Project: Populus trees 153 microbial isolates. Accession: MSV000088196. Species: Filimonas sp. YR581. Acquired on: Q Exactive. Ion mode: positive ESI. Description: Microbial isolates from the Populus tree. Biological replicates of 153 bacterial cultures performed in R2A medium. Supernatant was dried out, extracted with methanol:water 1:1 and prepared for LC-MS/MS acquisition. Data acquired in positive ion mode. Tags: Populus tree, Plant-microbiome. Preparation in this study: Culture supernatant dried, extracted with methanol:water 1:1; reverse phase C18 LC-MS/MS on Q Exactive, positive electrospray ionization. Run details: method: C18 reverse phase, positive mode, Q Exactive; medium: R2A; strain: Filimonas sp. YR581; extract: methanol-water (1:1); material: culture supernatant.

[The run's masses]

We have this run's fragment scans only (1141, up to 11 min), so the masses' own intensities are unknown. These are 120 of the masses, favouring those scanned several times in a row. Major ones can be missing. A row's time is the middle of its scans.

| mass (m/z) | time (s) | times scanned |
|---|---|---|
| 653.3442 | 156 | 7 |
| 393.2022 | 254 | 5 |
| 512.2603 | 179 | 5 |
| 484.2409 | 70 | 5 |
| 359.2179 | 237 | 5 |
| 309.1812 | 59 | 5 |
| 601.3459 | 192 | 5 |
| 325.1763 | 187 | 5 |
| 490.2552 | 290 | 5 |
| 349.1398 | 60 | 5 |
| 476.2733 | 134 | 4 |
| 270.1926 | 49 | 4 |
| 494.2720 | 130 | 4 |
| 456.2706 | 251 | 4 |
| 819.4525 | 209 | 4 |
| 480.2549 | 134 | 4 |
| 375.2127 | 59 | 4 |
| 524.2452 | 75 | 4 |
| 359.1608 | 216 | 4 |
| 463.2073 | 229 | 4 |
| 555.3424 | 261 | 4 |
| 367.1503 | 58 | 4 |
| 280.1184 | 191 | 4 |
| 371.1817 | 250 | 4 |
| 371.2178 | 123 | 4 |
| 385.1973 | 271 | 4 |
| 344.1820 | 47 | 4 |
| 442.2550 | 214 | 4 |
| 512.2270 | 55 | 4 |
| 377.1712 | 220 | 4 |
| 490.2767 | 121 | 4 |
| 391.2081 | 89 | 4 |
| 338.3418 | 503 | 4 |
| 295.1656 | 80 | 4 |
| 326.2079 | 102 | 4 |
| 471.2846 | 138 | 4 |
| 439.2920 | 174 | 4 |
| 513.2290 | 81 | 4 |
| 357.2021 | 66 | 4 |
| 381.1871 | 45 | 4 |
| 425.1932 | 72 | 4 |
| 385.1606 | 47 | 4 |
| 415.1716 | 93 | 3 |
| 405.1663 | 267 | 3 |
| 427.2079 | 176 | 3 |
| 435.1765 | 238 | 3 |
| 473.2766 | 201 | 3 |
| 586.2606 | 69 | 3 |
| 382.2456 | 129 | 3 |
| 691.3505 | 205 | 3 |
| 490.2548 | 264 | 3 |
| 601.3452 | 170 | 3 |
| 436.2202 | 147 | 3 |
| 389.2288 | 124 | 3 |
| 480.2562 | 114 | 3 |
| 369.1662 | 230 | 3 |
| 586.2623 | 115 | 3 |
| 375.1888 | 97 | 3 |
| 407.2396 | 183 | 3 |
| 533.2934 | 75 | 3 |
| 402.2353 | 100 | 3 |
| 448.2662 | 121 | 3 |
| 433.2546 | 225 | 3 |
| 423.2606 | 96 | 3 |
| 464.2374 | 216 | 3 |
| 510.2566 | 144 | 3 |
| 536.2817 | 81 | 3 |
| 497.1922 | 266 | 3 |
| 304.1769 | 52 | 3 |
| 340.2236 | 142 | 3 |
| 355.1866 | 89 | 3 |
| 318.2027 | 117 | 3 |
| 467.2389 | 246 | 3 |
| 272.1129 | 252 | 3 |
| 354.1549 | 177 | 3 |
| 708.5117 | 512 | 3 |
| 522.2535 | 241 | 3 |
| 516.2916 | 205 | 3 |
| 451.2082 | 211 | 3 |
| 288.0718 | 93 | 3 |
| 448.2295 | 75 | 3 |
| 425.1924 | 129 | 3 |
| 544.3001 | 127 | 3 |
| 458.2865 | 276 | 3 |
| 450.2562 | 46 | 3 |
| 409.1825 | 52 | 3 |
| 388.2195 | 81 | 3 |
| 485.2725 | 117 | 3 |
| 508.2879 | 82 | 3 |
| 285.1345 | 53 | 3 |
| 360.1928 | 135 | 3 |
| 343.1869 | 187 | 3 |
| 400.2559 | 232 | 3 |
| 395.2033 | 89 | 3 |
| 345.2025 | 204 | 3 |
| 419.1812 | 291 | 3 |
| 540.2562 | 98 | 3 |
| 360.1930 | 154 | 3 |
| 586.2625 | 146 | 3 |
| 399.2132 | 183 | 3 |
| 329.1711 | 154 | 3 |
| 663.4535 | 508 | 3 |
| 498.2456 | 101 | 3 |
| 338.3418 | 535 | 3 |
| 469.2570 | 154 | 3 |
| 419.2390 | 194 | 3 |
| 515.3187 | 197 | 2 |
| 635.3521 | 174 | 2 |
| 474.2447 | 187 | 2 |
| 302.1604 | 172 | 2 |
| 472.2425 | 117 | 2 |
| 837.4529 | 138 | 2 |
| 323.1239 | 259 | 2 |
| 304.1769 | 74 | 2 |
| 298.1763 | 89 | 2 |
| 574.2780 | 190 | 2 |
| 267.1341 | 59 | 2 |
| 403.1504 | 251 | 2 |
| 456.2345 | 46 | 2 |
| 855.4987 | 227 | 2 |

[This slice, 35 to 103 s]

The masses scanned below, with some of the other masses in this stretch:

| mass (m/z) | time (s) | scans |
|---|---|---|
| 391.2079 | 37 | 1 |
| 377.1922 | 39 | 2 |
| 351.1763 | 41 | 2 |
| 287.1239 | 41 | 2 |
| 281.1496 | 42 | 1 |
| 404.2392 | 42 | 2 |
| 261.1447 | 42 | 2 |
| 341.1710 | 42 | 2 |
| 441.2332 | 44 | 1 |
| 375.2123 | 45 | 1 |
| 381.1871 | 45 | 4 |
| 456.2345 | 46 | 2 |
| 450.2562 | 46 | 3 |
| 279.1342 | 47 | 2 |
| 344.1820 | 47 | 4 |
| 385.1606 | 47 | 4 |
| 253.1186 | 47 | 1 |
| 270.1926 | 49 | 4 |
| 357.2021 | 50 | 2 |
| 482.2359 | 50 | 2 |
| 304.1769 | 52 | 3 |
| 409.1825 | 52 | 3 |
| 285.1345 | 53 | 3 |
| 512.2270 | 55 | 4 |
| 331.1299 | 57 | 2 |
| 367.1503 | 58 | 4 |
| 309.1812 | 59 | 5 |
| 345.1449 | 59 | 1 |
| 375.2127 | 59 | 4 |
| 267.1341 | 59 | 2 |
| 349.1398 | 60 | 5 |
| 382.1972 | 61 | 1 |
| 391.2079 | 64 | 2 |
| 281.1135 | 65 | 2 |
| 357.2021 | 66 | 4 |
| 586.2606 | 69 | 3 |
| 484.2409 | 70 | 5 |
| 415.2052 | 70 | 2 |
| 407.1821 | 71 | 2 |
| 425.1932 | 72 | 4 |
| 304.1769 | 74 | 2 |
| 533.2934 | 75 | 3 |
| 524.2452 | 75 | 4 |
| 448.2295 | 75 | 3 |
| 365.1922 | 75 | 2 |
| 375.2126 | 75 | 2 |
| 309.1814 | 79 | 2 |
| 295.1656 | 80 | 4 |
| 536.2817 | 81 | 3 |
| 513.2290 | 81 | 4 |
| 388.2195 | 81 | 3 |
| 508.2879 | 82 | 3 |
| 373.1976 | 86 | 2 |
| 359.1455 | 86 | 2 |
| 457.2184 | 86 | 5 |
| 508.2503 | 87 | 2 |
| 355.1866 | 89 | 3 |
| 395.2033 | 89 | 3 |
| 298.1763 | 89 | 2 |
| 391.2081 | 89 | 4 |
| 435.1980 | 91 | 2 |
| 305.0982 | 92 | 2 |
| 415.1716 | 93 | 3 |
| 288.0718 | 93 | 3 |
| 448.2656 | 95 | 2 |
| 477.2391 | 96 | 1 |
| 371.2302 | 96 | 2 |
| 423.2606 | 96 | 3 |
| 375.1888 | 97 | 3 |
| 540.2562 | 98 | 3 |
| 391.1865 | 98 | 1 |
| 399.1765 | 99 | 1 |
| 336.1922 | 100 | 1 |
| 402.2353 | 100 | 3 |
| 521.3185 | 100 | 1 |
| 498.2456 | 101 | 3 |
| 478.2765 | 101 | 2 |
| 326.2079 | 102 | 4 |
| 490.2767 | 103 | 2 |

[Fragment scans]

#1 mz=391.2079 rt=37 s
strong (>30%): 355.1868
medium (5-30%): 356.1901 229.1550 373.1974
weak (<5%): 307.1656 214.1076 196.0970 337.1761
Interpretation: Ion C17H31N2O8+, likely [M+H]+ of C17H30N2O8; structure open. Estimated probability 0.98. Class: Carboxylic acids and derivatives.
Assigned peaks:
373.1974 C17H29N2O7+ (loss of H2O)
355.1868 C17H27N2O6+ (loss of 2 H2O)
229.1550 C11H21N2O3+
Ranked candidates for C17H30N2O8 [M+H]+:
CC(C)CC(NC(=O)C1CCCN1CC(=O)C(O)C(O)C(O)CO)C(=O)O (in silico) 0.11
CCC(C)C(NC(=O)C1CCCN1CC(=O)C(O)C(O)C(O)CO)C(=O)O (in silico) 0.03
other 0.86

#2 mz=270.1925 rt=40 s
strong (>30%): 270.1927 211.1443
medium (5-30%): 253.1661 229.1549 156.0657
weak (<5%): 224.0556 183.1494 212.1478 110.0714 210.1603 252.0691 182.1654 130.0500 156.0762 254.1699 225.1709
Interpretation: Ion C12H24N5O2+, likely [M+H]+ of C12H23N5O2; structure open. Estimated probability 0.98. Class: Carboxylic acids and derivatives.
Assigned peaks:
270.1927 precursor
253.1661 C12H21N4O2+ (loss of NH3)
211.1443 C11H19N2O2+ (loss of CH5N3)
183.1494 C10H19N2O+ (loss of C2H5N3O)
Ranked candidates for C12H23N5O2 [M+H]+:
cyclo(L-Leu-Arg), CC(C)CC1NC(=O)C(CCCNC(=N)N)NC1=O 0.43
CCC(C)C1NC(=O)C(CCCNC(=N)N)NC1=O (in silico) 0.04
other 0.53

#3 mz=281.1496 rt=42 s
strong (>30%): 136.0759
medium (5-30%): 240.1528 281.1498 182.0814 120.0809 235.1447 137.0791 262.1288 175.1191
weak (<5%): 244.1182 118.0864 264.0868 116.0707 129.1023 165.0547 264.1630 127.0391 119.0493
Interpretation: [M+H]+ of C14H20N2O4. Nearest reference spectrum Tyrosyl-Valine, CC(C)C(NC(=O)C(N)Cc1ccc(O)cc1)C(=O)O; the fit is partial, so an isomer is as likely. Belongs to Carboxylic acids and derivatives.
Assigned peaks:
281.1498 precursor
235.1447 C13H19N2O2+ (loss of CH2O2)
136.0759 C8H10NO+
119.0493 C8H7O+
118.0864 C5H12NO2+
116.0707 C5H10NO2+

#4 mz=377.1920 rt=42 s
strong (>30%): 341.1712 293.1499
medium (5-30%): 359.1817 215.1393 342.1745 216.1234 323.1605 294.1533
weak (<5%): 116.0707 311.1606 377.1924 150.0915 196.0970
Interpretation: Ion C16H29N2O8+, likely [M+H]+ of C16H28N2O8; structure open. Estimated probability 0.87. Class: Carboxylic acids and derivatives.
Assigned peaks:
377.1924 precursor
359.1817 C16H27N2O7+ (loss of H2O)
341.1712 C16H25N2O6+ (loss of 2 H2O)
323.1605 C16H23N2O5+ (loss of 3 H2O)
293.1499 C15H21N2O4+
216.1234 C10H18NO4+
215.1393 C10H19N2O3+
116.0707 C5H10NO2+
Ranked candidates for C16H28N2O8 [M+H]+:
CC(C)C(NCC(=O)C(O)C(O)C(O)CO)C(=O)N1CCCC1C(=O)O (in silico) 0.12
other 0.88

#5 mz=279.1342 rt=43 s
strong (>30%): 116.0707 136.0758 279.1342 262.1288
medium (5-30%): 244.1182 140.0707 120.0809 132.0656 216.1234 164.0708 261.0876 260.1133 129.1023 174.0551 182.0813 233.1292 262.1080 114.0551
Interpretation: Ion C14H19N2O4+, likely [M+H]+ of C14H18N2O4; structure open. Estimated probability 0.98. Class: Carboxylic acids and derivatives.
Assigned peaks:
279.1342 precursor
262.1080 C14H16NO4+ (loss of NH3)
233.1292 C13H17N2O2+ (loss of CH2O2)
182.0813 C9H12NO3+ (loss of C5H7NO)
174.0551 C10H8NO2+
164.0708 C9H10NO2+
140.0707 C7H10NO2+
136.0758 C8H10NO+
132.0656 C5H10NO3+
116.0707 C5H10NO2+
114.0551 C5H8NO2+
Ranked candidates for C14H18N2O4 [M+H]+:
tyrosyl-proline, NC(Cc1ccc(O)cc1)C(=O)N1CCCC1C(=O)O 0.11
other 0.89

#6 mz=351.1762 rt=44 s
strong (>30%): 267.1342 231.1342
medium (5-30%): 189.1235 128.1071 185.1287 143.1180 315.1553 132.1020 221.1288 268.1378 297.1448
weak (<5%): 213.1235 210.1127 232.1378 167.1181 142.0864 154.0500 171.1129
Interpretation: Ion C14H27N2O8+, likely [M+H]+ of C14H26N2O8; structure open. Estimated probability 0.98.
Assigned peaks:
315.1553 C14H23N2O6+ (loss of 2 H2O)
297.1448 C14H21N2O5+ (loss of 3 H2O)
267.1342 C13H19N2O4+
231.1342 C10H19N2O4+
221.1288 C12H17N2O2+
189.1235 C8H17N2O3+
185.1287 C9H17N2O2+
143.1180 C7H15N2O+
132.1020 C6H14NO2+
128.1071 C7H14NO+

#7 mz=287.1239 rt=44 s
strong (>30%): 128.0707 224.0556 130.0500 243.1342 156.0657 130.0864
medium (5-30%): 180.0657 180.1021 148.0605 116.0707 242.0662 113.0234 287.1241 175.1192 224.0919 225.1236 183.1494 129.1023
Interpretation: Ion formula C12H19N2O6+; adduct and structure open. Estimated probability 0.99. Class: Carboxylic acids and derivatives.
Assigned peaks:
287.1241 precursor
243.1342 C11H19N2O4+ (loss of CO2)
242.0662 C10H12NO6+ (loss of C2H7N)
225.1236 C11H17N2O3+ (loss of CH2O3)
224.0919 C11H14NO4+ (loss of CH5NO2)
224.0556 C10H10NO5+
180.1021 C10H14NO2+
180.0657 C9H10NO3+
156.0657 C7H10NO3+
148.0605 C5H10NO4+
130.0864 C6H12NO2+
130.0500 C5H8NO3+
128.0707 C6H10NO2+
116.0707 C5H10NO2+
113.0234 C5H5O3+

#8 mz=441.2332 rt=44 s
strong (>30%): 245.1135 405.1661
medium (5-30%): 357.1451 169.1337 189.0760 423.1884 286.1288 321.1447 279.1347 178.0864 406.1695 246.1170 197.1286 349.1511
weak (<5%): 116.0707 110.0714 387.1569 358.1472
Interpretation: Ion C20H33N4O7+, likely [M+H]+ of C20H32N4O7; structure open. Estimated probability 0.98. Class: Polypeptides.
Assigned peaks:
321.1447 C16H21N2O5+
286.1288 C13H20NO6+
279.1347 C14H19N2O4+
245.1135 C10H17N2O5+
197.1286 C10H17N2O2+
189.0760 C8H13O5+
178.0864 C10H12NO2+
169.1337 C9H17N2O+
116.0707 C5H10NO2+
110.0714 C5H8N3+
Ranked candidates for C20H32N4O7 [M+H]+:
CC(C)C(NC(=O)C1CCCN1)C(=O)N1CCCC1C(=O)NC(CCC(=O)O)C(=O)O (in silico) 0.14
other 0.86

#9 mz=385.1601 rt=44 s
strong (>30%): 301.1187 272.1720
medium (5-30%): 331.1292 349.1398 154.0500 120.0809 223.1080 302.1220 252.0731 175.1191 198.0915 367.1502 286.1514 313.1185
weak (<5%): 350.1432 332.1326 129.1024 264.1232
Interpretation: Ion C17H25N2O8+, likely [M+H]+ of C17H24N2O8; structure open. Estimated probability 0.92. Class: Carboxylic acids and derivatives.
Assigned peaks:
367.1502 C17H23N2O7+ (loss of H2O)
349.1398 C17H21N2O6+ (loss of 2 H2O)
331.1292 C17H19N2O5+ (loss of 3 H2O)
313.1185 C17H17N2O4+
301.1187 C16H17N2O4+
223.1080 C11H15N2O3+
198.0915 C13H12NO+
154.0500 C7H8NO3+
Ranked candidates for C17H24N2O8 [M+H]+:
O=C(CNCC(=O)C(O)C(O)C(O)CO)NC(Cc1ccccc1)C(=O)O (in silico) 0.11
other 0.89

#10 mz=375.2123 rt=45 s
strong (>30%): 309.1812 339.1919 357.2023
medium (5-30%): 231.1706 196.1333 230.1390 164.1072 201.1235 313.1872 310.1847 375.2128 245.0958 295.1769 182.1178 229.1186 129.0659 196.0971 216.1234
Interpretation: Ion C17H31N2O7+, likely [M+H]+ of C17H30N2O7; structure open. Estimated probability 0.78.
Assigned peaks:
375.2128 precursor
357.2023 C17H29N2O6+ (loss of H2O)
339.1919 C17H27N2O5+ (loss of 2 H2O)
309.1812 C16H25N2O4+
295.1769 C16H25NO4+•
231.1706 C11H23N2O3+
230.1390 C11H20NO4+
229.1186 C10H17N2O4+
216.1234 C10H18NO4+
201.1235 C9H17N2O3+
196.1333 C11H18NO2+
196.0971 C10H14NO3+
182.1178 C10H16NO2+
164.1072 C10H14NO+
129.0659 C5H9N2O2+

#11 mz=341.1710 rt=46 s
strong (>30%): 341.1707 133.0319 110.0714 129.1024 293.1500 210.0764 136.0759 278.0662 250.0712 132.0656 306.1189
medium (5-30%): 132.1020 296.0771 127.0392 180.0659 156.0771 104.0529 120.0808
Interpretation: Ion C16H25N2O6+, likely [M+H]+ of C16H24N2O6; structure open. Estimated probability 0.76.
Assigned peaks:
341.1707 precursor
293.1500 C15H21N2O4+ (loss of CH4O2)
210.0764 C10H12NO4+
180.0659 C9H10NO3+
136.0759 C8H10NO+
132.1020 C6H14NO2+
132.0656 C5H10NO3+
127.0392 C6H7O3+

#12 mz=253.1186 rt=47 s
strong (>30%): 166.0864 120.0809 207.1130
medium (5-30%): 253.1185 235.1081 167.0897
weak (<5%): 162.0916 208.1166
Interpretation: Tentative: Ser-phe (C12H16N2O4, [M+H]+), NC(CO)C(=O)NC(Cc1ccccc1)C(=O)O, or a close isomer. Compound class: Organic acids and derivatives > Carboxylic acids and derivatives.
Assigned peaks:
253.1185 precursor
235.1081 C12H15N2O3+ (loss of H2O)
207.1130 C11H15N2O2+ (loss of CH2O2)
166.0864 C9H12NO2+ (loss of C3H5NO2)
162.0916 C10H12NO+ (loss of C2H5NO3)

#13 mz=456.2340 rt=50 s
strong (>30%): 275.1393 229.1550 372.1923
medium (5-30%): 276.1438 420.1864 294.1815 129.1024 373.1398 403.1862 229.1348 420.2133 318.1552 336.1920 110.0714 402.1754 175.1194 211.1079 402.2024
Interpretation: Ion C21H34N3O8+, likely [M+H]+ of C21H33N3O8; structure open. Estimated probability 0.96. Class: Carboxylic acids and derivatives.
Assigned peaks:
420.2133 C21H30N3O6+ (loss of 2 H2O)
403.1862 C21H27N2O6+ (loss of 2 H2O + NH3)
402.2024 C21H28N3O5+ (loss of 3 H2O)
372.1923 C20H26N3O4+
336.1920 C17H26N3O4+
318.1552 C14H24NO7+
294.1815 C15H24N3O3+
275.1393 C15H19N2O3+
229.1550 C11H21N2O3+
211.1079 C10H15N2O3+
110.0714 C5H8N3+

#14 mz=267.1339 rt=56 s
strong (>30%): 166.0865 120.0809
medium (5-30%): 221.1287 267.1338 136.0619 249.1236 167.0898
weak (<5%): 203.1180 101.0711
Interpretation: Ion formula C13H19N2O4+; adduct and structure open. Estimated probability 1.00. Class: Carboxylic acids and derivatives.
Assigned peaks:
267.1338 precursor
249.1236 C13H17N2O3+ (loss of H2O)
221.1287 C12H17N2O2+ (loss of CH2O2)
203.1180 C12H15N2O+ (loss of CH2O2 + H2O)
166.0865 C9H12NO2+

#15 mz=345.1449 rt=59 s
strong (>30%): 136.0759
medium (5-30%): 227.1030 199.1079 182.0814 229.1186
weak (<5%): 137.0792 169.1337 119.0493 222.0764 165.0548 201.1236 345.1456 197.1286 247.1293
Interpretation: Ion formula C18H21N2O5+; adduct and structure open. Estimated probability 1.00. Class: Carboxylic acids and derivatives.
Assigned peaks:
345.1456 precursor
229.1186 C10H17N2O4+
227.1030 C10H15N2O4+
199.1079 C9H15N2O3+
182.0814 C9H12NO3+
136.0759 C8H10NO+
119.0493 C8H7O+

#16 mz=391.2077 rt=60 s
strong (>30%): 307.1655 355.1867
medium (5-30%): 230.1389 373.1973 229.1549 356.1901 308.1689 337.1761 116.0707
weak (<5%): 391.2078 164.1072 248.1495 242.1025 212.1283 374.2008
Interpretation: Ion C17H31N2O8+, likely [M+H]+ of C17H30N2O8; structure open. Estimated probability 0.97. Class: Carboxylic acids and derivatives.
Assigned peaks:
391.2078 precursor
373.1973 C17H29N2O7+ (loss of H2O)
355.1867 C17H27N2O6+ (loss of 2 H2O)
337.1761 C17H25N2O5+ (loss of 3 H2O)
307.1655 C16H23N2O4+
230.1389 C11H20NO4+
229.1549 C11H21N2O3+
116.0707 C5H10NO2+
Ranked candidates for C17H30N2O8 [M+H]+:
CC(C)CC(NCC(=O)C(O)C(O)C(O)CO)C(=O)N1CCCC1C(=O)O (in silico) 0.15
other 0.85

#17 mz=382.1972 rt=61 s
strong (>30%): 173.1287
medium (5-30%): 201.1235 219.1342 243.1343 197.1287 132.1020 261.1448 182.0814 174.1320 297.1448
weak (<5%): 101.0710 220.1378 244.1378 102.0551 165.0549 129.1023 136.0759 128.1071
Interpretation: Ion C18H28N3O6+, likely [M+H]+ of C18H27N3O6; structure open. Estimated probability 0.91.
Assigned peaks:
297.1448 C14H21N2O5+ (loss of C4H7NO)
261.1448 C11H21N2O5+
243.1343 C11H19N2O4+
219.1342 C9H19N2O4+
201.1235 C9H17N2O3+
197.1287 C10H17N2O2+
182.0814 C9H12NO3+
173.1287 C8H17N2O2+
132.1020 C6H14NO2+
101.0710 C4H9N2O+

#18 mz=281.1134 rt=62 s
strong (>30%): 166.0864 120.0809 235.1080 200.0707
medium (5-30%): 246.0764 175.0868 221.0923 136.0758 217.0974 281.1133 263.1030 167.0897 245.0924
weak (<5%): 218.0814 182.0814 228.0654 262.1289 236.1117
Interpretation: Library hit: Asp-Phe; C13H16N2O5; [M+H]+; NC(CC(=O)O)C(O)=NC(Cc1ccccc1)C(=O)O. No standard was run, so an isomer is possible. Compound class: Organic acids and derivatives / Carboxylic acids and derivatives.
Assigned peaks:
281.1133 precursor
263.1030 C13H15N2O4+ (loss of H2O)
246.0764 C13H12NO4+ (loss of H2O + NH3)
245.0924 C13H13N2O3+ (loss of 2 H2O)
235.1080 C12H15N2O3+ (loss of CH2O2)
228.0654 C13H10NO3+ (loss of 2 H2O + NH3)
221.0923 C11H13N2O3+ (*C(N)C(O)=NC(Cc1ccccc1)C(=O)O)
218.0814 C12H12NO3+ (loss of CH5NO2)
217.0974 C12H13N2O2+ (loss of CH2O2 + H2O)
200.0707 C12H10NO2+
175.0868 C10H11N2O+
166.0864 C9H12NO2+

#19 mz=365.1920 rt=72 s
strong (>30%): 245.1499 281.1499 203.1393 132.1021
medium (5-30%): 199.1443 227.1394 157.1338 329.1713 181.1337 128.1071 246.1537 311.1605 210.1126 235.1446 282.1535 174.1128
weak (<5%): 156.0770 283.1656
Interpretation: Ion C15H29N2O8+, likely [M+H]+ of C15H28N2O8; structure open. Estimated probability 0.90.
Assigned peaks:
329.1713 C15H25N2O6+ (loss of 2 H2O)
311.1605 C15H23N2O5+ (loss of 3 H2O)
283.1656 C14H23N2O4+
281.1499 C14H21N2O4+
245.1499 C11H21N2O4+
235.1446 C13H19N2O2+
227.1394 C11H19N2O3+
203.1393 C9H19N2O3+
199.1443 C10H19N2O2+
181.1337 C10H17N2O+
174.1128 C8H16NO3+
157.1338 C8H17N2O+
132.1021 C6H14NO2+
128.1071 C7H14NO+

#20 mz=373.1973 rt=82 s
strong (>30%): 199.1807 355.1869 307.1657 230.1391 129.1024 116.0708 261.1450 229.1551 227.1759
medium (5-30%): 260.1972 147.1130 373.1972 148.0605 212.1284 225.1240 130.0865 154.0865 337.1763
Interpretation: Ion formula C17H29N2O7+; adduct and structure open. Estimated probability 0.97. Class: Carboxylic acids and derivatives.
Assigned peaks:
373.1972 precursor
355.1869 C17H27N2O6+ (loss of H2O)
337.1763 C17H25N2O5+ (loss of 2 H2O)
307.1657 C16H23N2O4+
261.1450 C11H21N2O5+
230.1391 C11H20NO4+
229.1551 C11H21N2O3+
227.1759 C12H23N2O2+
225.1240 C11H17N2O3+
212.1284 C11H18NO3+
199.1807 C11H23N2O+
154.0865 C8H12NO2+
148.0605 C5H10NO4+
147.1130 C6H15N2O2+
130.0865 C6H12NO2+
116.0708 C5H10NO2+

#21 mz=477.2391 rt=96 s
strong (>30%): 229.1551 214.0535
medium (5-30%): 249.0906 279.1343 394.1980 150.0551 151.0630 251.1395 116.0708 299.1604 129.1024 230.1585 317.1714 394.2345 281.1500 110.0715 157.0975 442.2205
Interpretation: Ion C20H37N4O7S+, likely [M+H]+ of C20H36N4O7S; structure open. Estimated probability 0.85. Class: Polypeptides.
Assigned peaks:
394.2345 C20H32N3O5+
394.1980 C19H28N3O6+
317.1714 C14H25N2O6+
299.1604 C14H23N2O5+
281.1500 C14H21N2O4+
279.1343 C14H19N2O4+
251.1395 C13H19N2O3+
229.1551 C11H21N2O3+
214.0535 C9H12NO3S+
157.0975 C7H13N2O2+
151.0630 C8H9NO2+•
150.0551 C8H8NO2+
116.0708 C5H10NO2+
110.0715 C5H8N3+
Ranked candidates for C20H36N4O7S [M+H]+:
CCC(C)C(NC(=O)C1CCCN1C(=O)C(CCS(C)=O)NC(=O)C(N)C(C)O)C(=O)O (in silico) 0.08
CC(C)CC(NC(=O)C1CCCN1C(=O)C(CCS(C)=O)NC(=O)C(N)C(C)O)C(=O)O (in silico) 0.03
other 0.89

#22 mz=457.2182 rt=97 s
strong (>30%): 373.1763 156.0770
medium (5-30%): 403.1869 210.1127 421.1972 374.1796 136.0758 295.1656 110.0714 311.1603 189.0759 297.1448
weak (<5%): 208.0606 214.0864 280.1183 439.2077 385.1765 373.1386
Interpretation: Ion C21H33N2O9+, likely [M+H]+ of C21H32N2O9; structure open. Estimated probability 0.86. Class: Carboxylic acids and derivatives. This scan alone may not settle the call.
Assigned peaks:
421.1972 C21H29N2O7+ (loss of 2 H2O)
403.1869 C21H27N2O6+ (loss of 3 H2O)
373.1763 C20H25N2O5+
311.1603 C15H23N2O5+
297.1448 C14H21N2O5+
295.1656 C15H23N2O4+
280.1183 C14H18NO5+
214.0864 C13H12NO2+
210.1127 C11H16NO3+
208.0606 C10H10NO4+
189.0759 C8H13O5+
136.0758 C8H10NO+

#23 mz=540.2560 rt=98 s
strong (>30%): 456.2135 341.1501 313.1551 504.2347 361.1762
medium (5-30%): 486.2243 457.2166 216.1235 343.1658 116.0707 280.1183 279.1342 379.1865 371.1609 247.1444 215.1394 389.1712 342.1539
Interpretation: Ion C25H38N3O10+, likely [M+H]+ of C25H37N3O10; structure open. Estimated probability 0.91. Class: Carboxylic acids and derivatives.
Assigned peaks:
504.2347 C25H34N3O8+ (loss of 2 H2O)
486.2243 C25H32N3O7+ (loss of 3 H2O)
456.2135 C24H30N3O6+
389.1712 C20H25N2O6+
379.1865 C19H27N2O6+
361.1762 C19H25N2O5+
343.1658 C19H23N2O4+
313.1551 C18H21N2O3+
280.1183 C14H18NO5+
279.1342 C14H19N2O4+
247.1444 C14H19N2O2+
216.1235 C10H18NO4+
215.1394 C10H19N2O3+
116.0707 C5H10NO2+

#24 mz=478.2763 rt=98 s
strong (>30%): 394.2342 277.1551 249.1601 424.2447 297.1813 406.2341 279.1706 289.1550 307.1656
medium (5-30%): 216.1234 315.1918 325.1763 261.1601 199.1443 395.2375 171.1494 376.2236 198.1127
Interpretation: Ion C21H40N3O9+, likely [M+H]+ of C21H39N3O9; structure open. Estimated probability 0.72.
Assigned peaks:
424.2447 C21H34N3O6+ (loss of 3 H2O)
406.2341 C21H32N3O5+
394.2342 C20H32N3O5+
376.2236 C20H30N3O4+
315.1918 C15H27N2O5+
297.1813 C15H25N2O4+
261.1601 C15H21N2O2+
249.1601 C14H21N2O2+
216.1234 C10H18NO4+
199.1443 C10H19N2O2+
198.1127 C10H16NO3+
171.1494 C9H19N2O+
Ranked candidates for C21H39N3O9 [M+H]+:
CC(C)C(NC(=O)C(NC(=O)C(NCC(=O)C(O)C(O)C(O)CO)C(C)C)C(C)C)C(=O)O (in silico) 0.12
other 0.88

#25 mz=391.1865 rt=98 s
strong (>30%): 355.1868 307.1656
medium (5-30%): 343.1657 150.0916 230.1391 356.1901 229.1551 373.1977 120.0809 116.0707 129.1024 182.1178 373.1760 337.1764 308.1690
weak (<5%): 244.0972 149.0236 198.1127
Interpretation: Ion formula probably C20H27N2O6+. Estimated probability 0.67.
Assigned peaks:
373.1760 C20H25N2O5+ (loss of H2O)
343.1657 C19H23N2O4+ (loss of CH4O2)
337.1764 C17H25N2O5+ (loss of C3H2O)
307.1656 C16H23N2O4+ (loss of C4H4O2)
244.0972 C14H14NO3+
230.1391 C11H20NO4+
229.1551 C11H21N2O3+
198.1127 C10H16NO3+
182.1178 C10H16NO2+
150.0916 C9H12NO+
149.0236 C8H5O3+
116.0707 C5H10NO2+

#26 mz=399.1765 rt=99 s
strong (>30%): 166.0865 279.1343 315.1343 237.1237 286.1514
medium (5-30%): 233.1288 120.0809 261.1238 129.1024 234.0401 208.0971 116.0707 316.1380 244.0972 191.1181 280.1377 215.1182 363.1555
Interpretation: Ion C18H27N2O8+, likely [M+H]+ of C18H26N2O8; structure open. Estimated probability 0.99. Class: Carboxylic acids and derivatives.
Assigned peaks:
363.1555 C18H23N2O6+ (loss of 2 H2O)
315.1343 C17H19N2O4+
279.1343 C14H19N2O4+
261.1238 C14H17N2O3+
237.1237 C12H17N2O3+
233.1288 C13H17N2O2+
215.1182 C13H15N2O+
208.0971 C11H14NO3+
191.1181 C11H15N2O+
166.0865 C9H12NO2+
116.0707 C5H10NO2+

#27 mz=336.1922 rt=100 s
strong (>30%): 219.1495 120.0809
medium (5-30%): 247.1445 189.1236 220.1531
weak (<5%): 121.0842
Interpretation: Tentatively Phe-Val-Ala, CC(NC(=O)C(NC(=O)C(N)Cc1ccccc1)C(C)C)C(=O)O or a related isomer (C17H25N3O4, [M+H]+). Estimated probability 0.51.
Assigned peaks:
247.1445 C14H19N2O2+ (loss of C3H7NO2)
219.1495 C13H19N2O+
189.1236 C8H17N2O3+
Ranked candidates for C17H25N3O4 [M+H]+:
Phe-Val-Ala, CC(NC(=O)C(NC(=O)C(N)Cc1ccccc1)C(C)C)C(=O)O 0.35
other 0.65

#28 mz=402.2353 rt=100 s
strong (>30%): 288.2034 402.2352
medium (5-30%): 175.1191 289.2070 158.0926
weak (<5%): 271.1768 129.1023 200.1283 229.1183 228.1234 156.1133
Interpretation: Ion C17H32N5O6+, likely [M+H]+ of C17H31N5O6; structure open. This scan alone may not settle the call. Estimated probability 0.78.
Assigned peaks:
402.2352 precursor
288.2034 C12H26N5O3+
271.1768 C12H23N4O3+
175.1191 C6H15N4O2+
158.0926 C6H12N3O2+

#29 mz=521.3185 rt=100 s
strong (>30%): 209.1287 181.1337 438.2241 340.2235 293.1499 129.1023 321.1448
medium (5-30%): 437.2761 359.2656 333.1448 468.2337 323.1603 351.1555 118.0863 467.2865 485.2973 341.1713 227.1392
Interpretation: Ion formula probably C23H45N4O9+. This scan alone may not settle the call. Estimated probability 0.76.
Assigned peaks:
485.2973 C23H41N4O7+ (loss of 2 H2O)
467.2865 C23H39N4O6+ (loss of 3 H2O)
359.2656 C17H35N4O4+
340.2235 C17H30N3O4+
227.1392 C11H19N2O3+
209.1287 C11H17N2O2+
181.1337 C10H17N2O+
118.0863 C5H12NO2+

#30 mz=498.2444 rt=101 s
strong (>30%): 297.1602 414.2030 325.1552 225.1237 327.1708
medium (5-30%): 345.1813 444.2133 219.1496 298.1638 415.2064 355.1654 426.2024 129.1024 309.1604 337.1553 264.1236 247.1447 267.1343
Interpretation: Precursor loses 3 H2O to 444.2133.

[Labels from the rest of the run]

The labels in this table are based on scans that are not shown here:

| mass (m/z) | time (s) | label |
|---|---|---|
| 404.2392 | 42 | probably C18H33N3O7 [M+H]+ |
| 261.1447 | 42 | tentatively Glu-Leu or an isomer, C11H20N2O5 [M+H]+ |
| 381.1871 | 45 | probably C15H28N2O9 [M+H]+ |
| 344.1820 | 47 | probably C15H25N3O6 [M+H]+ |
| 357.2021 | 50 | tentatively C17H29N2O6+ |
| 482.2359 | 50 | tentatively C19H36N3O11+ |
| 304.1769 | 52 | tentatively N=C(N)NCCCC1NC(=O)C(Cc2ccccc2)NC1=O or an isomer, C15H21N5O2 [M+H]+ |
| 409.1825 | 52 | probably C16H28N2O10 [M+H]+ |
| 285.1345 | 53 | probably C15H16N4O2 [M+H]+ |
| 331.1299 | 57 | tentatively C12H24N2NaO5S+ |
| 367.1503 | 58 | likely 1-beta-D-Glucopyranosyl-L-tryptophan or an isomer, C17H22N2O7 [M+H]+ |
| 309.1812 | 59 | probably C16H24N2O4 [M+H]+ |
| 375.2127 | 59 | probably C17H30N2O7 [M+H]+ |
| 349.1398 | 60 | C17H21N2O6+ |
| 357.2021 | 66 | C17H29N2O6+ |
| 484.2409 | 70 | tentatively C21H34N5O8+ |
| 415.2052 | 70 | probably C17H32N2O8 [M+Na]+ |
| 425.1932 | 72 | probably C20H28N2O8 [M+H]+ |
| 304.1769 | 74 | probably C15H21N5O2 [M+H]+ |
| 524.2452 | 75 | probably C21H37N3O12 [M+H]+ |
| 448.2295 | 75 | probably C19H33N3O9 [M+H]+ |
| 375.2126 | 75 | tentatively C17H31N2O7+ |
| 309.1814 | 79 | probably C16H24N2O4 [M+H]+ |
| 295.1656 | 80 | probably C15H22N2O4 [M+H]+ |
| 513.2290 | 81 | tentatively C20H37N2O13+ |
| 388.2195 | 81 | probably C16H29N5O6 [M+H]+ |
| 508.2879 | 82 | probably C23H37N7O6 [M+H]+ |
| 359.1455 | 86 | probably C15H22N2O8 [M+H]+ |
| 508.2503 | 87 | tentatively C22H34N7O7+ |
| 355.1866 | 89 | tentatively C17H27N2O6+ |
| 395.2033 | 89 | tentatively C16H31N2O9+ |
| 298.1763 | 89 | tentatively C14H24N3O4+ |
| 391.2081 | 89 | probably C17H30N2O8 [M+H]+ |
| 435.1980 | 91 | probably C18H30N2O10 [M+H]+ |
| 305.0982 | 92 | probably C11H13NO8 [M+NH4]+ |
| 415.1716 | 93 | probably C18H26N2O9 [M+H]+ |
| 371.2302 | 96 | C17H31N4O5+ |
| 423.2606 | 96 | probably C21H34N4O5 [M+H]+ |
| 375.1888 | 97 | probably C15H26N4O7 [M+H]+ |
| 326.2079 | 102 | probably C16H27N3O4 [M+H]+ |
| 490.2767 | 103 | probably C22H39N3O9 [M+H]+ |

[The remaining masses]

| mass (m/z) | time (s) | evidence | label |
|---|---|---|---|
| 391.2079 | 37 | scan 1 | probably C17H30N2O8 [M+H]+ |
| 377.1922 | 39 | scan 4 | probably C16H28N2O8 [M+H]+ |
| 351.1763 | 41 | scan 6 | probably C14H26N2O8 [M+H]+ |
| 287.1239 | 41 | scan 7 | C12H19N2O6+ |
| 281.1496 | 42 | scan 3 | tentatively Tyrosyl-Valine or an isomer, C14H20N2O4 [M+H]+ |
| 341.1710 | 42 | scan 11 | probably C16H24N2O6 [M+H]+ |
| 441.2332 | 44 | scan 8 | probably C20H32N4O7 [M+H]+ |
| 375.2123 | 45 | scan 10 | probably C17H30N2O7 [M+H]+ |
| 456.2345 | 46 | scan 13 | probably C21H33N3O8 [M+H]+ |
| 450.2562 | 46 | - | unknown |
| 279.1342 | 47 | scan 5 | probably C14H18N2O4 [M+H]+ |
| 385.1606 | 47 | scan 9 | probably C17H24N2O8 [M+H]+ |
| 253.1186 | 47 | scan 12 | tentatively Ser-phe or an isomer, C12H16N2O4 [M+H]+ |
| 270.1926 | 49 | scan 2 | probably C12H23N5O2 [M+H]+ |
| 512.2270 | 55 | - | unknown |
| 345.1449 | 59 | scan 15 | C18H21N2O5+ |
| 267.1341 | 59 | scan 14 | C13H19N2O4+ |
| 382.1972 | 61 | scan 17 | probably C18H27N3O6 [M+H]+ |
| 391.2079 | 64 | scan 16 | probably C17H30N2O8 [M+H]+ |
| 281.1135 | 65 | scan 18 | putatively Asp-Phe, C13H16N2O5 [M+H]+ |
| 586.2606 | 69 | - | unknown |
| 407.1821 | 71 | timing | probably [M+H-H2O]+ of the molecule that gives 425.1932 (C20H28N2O8) |
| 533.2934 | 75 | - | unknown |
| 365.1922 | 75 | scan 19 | probably C15H28N2O8 [M+H]+ |
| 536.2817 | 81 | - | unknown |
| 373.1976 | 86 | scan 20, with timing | probably [M+H-H2O]+ of the molecule that gives 391.2081 (C17H30N2O8) |
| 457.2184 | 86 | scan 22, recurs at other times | probably C21H32N2O9 [M+H]+ (perhaps background, or a peak's tail) |
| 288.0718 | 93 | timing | probably [M+H]+ of the molecule that gives 305.0982 (C11H13NO8) |
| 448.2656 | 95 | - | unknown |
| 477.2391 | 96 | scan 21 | probably C20H36N4O7S [M+H]+ |
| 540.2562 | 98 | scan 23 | probably C25H37N3O10 [M+H]+ |
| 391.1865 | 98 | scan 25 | tentatively C20H27N2O6+ |
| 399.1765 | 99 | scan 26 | probably C18H26N2O8 [M+H]+ |
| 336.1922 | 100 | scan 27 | tentatively Phe-Val-Ala or an isomer, C17H25N3O4 [M+H]+ |
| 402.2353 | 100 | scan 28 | probably C17H31N5O6 [M+H]+ |
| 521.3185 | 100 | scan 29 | tentatively C23H45N4O9+ |
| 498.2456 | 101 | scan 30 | unknown |
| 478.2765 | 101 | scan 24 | probably C21H39N3O9 [M+H]+ |

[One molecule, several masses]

- At 72 s, 2 masses probably come from one molecule, C20H28N2O8: 425.1932 [M+H]+ and 407.1821 [M+H-H2O]+.
- At 89 s, 2 masses probably come from one molecule, C17H30N2O8: 391.2081 [M+H]+ and 373.1976 [M+H-H2O]+.
- At 92 s, 2 masses probably come from one molecule, C11H13NO8: 305.0982 [M+NH4]+ and 288.0718 [M+H]+.